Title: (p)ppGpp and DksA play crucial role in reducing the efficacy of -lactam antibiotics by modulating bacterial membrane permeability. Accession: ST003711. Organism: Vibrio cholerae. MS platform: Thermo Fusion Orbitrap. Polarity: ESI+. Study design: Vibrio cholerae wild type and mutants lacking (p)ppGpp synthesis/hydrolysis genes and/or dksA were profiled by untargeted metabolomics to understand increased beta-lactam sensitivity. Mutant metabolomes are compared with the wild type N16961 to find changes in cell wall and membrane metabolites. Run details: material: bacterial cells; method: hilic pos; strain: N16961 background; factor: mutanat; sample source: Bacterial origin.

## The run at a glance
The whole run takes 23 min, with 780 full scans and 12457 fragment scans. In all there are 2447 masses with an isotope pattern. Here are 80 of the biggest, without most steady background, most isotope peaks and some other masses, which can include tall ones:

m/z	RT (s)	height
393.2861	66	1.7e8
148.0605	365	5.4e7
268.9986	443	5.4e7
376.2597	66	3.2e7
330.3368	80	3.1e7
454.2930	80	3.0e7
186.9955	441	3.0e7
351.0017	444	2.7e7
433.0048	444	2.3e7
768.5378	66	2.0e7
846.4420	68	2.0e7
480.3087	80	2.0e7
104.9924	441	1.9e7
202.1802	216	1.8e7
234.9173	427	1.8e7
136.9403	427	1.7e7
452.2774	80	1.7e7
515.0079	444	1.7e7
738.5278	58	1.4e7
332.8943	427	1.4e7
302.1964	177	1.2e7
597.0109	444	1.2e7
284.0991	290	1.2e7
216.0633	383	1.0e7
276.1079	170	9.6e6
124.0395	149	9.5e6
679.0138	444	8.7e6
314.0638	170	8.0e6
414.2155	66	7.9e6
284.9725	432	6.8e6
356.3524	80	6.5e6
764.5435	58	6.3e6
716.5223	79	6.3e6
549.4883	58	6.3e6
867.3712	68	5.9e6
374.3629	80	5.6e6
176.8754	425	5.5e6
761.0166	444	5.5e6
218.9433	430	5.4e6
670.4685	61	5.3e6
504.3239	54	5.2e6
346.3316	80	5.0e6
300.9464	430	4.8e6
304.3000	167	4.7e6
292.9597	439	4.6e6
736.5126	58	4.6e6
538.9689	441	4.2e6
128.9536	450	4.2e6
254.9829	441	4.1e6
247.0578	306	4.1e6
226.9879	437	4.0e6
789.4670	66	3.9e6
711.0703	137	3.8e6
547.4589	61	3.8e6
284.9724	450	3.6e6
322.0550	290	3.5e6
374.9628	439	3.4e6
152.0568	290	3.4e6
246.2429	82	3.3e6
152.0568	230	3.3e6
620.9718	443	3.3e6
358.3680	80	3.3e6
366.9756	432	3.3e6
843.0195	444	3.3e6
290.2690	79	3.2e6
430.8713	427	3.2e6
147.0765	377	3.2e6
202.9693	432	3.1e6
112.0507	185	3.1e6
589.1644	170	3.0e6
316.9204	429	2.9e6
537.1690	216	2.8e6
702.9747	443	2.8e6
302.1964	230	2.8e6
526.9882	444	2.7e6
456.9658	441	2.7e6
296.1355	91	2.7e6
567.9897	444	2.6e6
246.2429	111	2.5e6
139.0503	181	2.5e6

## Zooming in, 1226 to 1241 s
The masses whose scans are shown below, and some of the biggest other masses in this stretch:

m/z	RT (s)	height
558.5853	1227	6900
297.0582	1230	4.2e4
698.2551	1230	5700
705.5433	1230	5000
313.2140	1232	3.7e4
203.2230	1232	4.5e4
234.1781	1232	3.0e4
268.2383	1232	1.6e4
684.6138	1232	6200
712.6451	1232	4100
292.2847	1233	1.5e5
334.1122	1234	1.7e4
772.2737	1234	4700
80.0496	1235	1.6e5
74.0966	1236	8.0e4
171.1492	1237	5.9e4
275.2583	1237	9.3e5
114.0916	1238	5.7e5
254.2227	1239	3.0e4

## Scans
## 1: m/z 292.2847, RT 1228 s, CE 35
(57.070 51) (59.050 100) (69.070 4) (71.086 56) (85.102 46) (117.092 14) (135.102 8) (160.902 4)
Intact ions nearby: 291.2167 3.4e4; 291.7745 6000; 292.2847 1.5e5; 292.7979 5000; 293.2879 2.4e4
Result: Likely formula C16H34O3 ([M+NH4]+, ion C16H38NO3+).
Peaks: 135.102 = C6H15O3+ loss of C10H23N; 117.092 = C6H13O2+; 85.102 = C6H13+; 71.086 = C5H11+; 69.070 = C5H9+; 59.050 = C3H7O+; 57.070 = C4H9+

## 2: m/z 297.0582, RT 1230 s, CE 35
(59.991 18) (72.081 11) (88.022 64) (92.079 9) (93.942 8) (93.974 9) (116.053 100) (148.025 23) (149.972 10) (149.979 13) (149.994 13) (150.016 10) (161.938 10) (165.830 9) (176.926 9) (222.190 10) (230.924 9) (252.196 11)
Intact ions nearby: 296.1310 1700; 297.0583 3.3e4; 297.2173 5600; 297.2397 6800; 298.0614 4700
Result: Best ion formula, uncertain: C9H17N2O5S2+.
Peaks: 116.053 = C5H10NS+ loss of C4H7NO5S; 93.974 = C4NS+; 88.022 = C3H6NS+; 72.081 = C4H10N+; 59.991 = CH2NS+

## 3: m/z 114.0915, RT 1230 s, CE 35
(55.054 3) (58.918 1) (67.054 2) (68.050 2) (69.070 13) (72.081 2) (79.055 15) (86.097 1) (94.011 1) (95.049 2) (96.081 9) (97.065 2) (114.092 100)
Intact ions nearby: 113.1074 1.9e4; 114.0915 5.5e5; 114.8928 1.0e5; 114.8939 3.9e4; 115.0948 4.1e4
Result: The ion is C6H12NO+.
Peaks: 114.092 = C6H12NO+ precursor; 97.065 = C6H9O+ loss of NH3; 96.081 = C6H10N+ loss of H2O; 86.097 = C5H12N+ loss of CO; 79.055 = C6H7+ loss of H2O + NH3; 72.081 = C4H10N+ loss of C2H2O; 69.070 = C5H9+ loss of CH3NO; 68.050 = C4H6N+ loss of C2H6O; 67.054 = C5H7+ loss of CH5NO; 55.054 = C4H7+ loss of C2H5NO

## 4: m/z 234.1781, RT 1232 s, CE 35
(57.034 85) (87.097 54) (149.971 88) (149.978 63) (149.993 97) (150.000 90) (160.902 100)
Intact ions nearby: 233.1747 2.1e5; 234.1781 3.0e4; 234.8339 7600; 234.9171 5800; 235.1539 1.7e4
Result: Best ion formula, uncertain: C12H25O4+. What was isolated is the M+1 isotope of that ion.

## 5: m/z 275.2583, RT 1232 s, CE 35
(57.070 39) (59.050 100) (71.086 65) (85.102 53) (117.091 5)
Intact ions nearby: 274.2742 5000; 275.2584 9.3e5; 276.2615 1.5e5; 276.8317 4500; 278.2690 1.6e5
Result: Likely formula C16H34O3 ([M+H]+, ion C16H35O3+).
Possible structures for C16H34O3 [M+H]+ (probability): 1-(1-decoxypropan-2-yloxy)propan-2-ol, CCCCCCCCCCOCC(C)OCC(C)O 0.11; CC(C)CCCC(C)CCOCC(C)OCC(C)O (in silico) 0.08; other 0.81
Peaks: 117.091 = C6H13O2+ loss of C10H22O; 85.102 = C6H13+ loss of C10H22O3; 71.086 = C5H11+; 59.050 = C3H7O+; 57.070 = C4H9+

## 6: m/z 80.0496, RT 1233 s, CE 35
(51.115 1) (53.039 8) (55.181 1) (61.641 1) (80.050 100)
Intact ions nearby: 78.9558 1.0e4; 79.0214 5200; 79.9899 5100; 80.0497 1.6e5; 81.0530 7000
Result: The ion is C5H6N+. This scan alone may not settle the call.
Peaks: 80.050 = C5H6N+ precursor; 53.039 = C4H5+ loss of HCN

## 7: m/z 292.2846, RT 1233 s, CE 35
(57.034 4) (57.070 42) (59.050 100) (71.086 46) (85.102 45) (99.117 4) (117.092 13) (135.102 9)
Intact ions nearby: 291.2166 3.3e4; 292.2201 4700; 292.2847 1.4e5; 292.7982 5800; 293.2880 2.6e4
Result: Likely formula C16H34O3 ([M+NH4]+, ion C16H38NO3+).
Peaks: 135.102 = C6H15O3+ loss of C10H23N; 117.092 = C6H13O2+; 99.117 = C7H15+; 85.102 = C6H13+; 71.086 = C5H11+; 59.050 = C3H7O+; 57.070 = C4H9+; 57.034 = C3H5O+

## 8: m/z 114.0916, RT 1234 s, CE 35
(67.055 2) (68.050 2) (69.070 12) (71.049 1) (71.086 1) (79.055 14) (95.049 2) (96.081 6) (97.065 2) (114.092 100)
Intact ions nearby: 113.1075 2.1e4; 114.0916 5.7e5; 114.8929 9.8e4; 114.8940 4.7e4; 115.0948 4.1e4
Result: The ion is C6H12NO+.
Peaks: 114.092 = C6H12NO+ precursor; 97.065 = C6H9O+ loss of NH3; 96.081 = C6H10N+ loss of H2O; 79.055 = C6H7+ loss of H2O + NH3; 71.086 = C5H11+ loss of HNCO; 71.049 = C4H7O+ loss of C2H5N; 69.070 = C5H9+ loss of CH3NO; 68.050 = C4H6N+ loss of C2H6O; 67.055 = C5H7+ loss of CH5NO

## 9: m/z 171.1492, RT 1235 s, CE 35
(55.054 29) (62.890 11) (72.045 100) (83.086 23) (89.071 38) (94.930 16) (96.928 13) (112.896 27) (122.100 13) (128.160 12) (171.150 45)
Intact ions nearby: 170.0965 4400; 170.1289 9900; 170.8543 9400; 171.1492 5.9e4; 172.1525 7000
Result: Tentatively 3-Cyclohexyl-1,1-dimethylurea, CN(C)C(=O)NC1CCCCC1 (C9H18N2O, [M+H]+).
Possible structures for C9H18N2O [M+H]+ (probability): 3-Cyclohexyl-1,1-dimethylurea, CN(C)C(=O)NC1CCCCC1 0.60; N,N,4,4,6-pentamethyl-5,6-dihydro-1,3-oxazin-2-amine, CC1CC(C)(C)N=C(N(C)C)O1 0.05; other 0.35
Peaks: 171.150 = C9H19N2O+ precursor; 89.071 = C3H9N2O+ loss of C6H10; 83.086 = C6H11+ loss of C3H8N2O; 72.045 = C3H6NO+ loss of C6H13N; 55.054 = C4H7+ loss of C5H12N2O

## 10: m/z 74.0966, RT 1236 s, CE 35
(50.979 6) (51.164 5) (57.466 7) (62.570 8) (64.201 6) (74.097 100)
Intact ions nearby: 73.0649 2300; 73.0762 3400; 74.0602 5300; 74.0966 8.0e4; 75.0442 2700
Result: Best ion formula, uncertain: C4H12N+. This scan alone may not settle the call.

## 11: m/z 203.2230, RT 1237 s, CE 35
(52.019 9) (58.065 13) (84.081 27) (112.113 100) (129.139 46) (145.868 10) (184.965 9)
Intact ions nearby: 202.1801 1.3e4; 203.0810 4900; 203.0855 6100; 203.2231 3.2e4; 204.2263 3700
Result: Best structure, with high confidence: Spermine, NCCCNCCCCNCCCN (C10H26N4, [M+H]+). Some main peaks are unassigned, so the spectrum may be mixed.

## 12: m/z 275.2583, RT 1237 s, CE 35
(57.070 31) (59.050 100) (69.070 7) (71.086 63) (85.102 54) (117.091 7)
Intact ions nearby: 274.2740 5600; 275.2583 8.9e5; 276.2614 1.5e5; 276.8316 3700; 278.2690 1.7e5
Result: Likely formula C16H34O3 ([M+H]+, ion C16H35O3+).
Possible structures for C16H34O3 [M+H]+ (probability): 1-(1-decoxypropan-2-yloxy)propan-2-ol, CCCCCCCCCCOCC(C)OCC(C)O 0.11; CC(C)CCCC(C)CCOCC(C)OCC(C)O (in silico) 0.08; other 0.81
Peaks: 117.091 = C6H13O2+ loss of C10H22O; 85.102 = C6H13+ loss of C10H22O3; 71.086 = C5H11+; 69.070 = C5H9+; 59.050 = C3H7O+; 57.070 = C4H9+

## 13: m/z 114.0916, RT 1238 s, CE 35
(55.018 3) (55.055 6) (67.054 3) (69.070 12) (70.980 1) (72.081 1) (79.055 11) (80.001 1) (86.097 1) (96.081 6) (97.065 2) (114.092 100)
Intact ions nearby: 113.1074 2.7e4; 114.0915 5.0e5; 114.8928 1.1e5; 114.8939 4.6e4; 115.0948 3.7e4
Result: The ion is C6H12NO+.
Peaks: 114.092 = C6H12NO+ precursor; 97.065 = C6H9O+ loss of NH3; 96.081 = C6H10N+ loss of H2O; 86.097 = C5H12N+ loss of CO; 79.055 = C6H7+ loss of H2O + NH3; 72.081 = C4H10N+ loss of C2H2O; 69.070 = C5H9+ loss of CH3NO; 67.054 = C5H7+ loss of CH5NO; 55.055 = C4H7+ loss of C2H5NO; 55.018 = C3H3O+ loss of C3H9N

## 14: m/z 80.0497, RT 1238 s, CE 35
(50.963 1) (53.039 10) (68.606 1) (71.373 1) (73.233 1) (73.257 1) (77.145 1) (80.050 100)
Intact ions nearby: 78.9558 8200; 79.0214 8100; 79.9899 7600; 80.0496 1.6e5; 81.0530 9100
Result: The ion is C5H6N+. This scan alone may not settle the call.
Peaks: 80.050 = C5H6N+ precursor; 53.039 = C4H5+ loss of HCN

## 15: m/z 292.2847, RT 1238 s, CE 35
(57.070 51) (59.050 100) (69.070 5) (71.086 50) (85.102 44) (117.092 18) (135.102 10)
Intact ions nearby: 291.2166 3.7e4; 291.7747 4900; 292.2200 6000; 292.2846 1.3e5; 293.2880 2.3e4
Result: Likely formula C16H34O3 ([M+NH4]+, ion C16H38NO3+).
Peaks: 135.102 = C6H15O3+ loss of C10H23N; 117.092 = C6H13O2+; 85.102 = C6H13+; 71.086 = C5H11+; 69.070 = C5H9+; 59.050 = C3H7O+; 57.070 = C4H9+

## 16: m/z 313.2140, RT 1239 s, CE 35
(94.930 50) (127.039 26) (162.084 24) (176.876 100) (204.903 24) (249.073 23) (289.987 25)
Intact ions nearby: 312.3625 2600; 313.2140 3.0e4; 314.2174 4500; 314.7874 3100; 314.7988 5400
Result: The ion is C16H34KO3+. This ion alone may not settle the call. Some main peaks are unassigned, so the spectrum may be mixed.

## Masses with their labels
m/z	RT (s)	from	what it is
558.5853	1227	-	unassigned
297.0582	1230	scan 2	tentatively C9H17N2O5S2+
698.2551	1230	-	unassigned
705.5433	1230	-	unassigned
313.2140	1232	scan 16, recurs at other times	probably C16H34KO3+ (the spectrum may be mixed) (perhaps background, or a peak's tail)
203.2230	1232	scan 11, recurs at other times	likely Spermine, C10H26N4 [M+H]+ (the spectrum may be mixed) (perhaps background, or a peak's tail)
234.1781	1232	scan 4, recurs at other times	perhaps an isotope peak of C12H25O4+ (perhaps background, or a peak's tail)
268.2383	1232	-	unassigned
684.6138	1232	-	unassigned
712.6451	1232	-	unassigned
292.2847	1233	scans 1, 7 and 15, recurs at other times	probably C16H34O3 [M+NH4]+ (perhaps background, or a peak's tail)
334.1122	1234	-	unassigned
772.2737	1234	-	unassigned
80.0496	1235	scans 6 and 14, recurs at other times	probably C5H6N+ (perhaps background, or a peak's tail)
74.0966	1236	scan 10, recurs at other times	tentatively C4H12N+ (perhaps background, or a peak's tail)
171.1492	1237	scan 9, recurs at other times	tentatively 3-Cyclohexyl-1,1-dimethylurea, C9H18N2O [M+H]+ (perhaps background, or a peak's tail)
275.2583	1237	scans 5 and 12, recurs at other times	probably C16H34O3 [M+H]+ (perhaps background, or a peak's tail)
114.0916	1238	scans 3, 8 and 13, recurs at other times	C6H12NO+ (perhaps background, or a peak's tail)
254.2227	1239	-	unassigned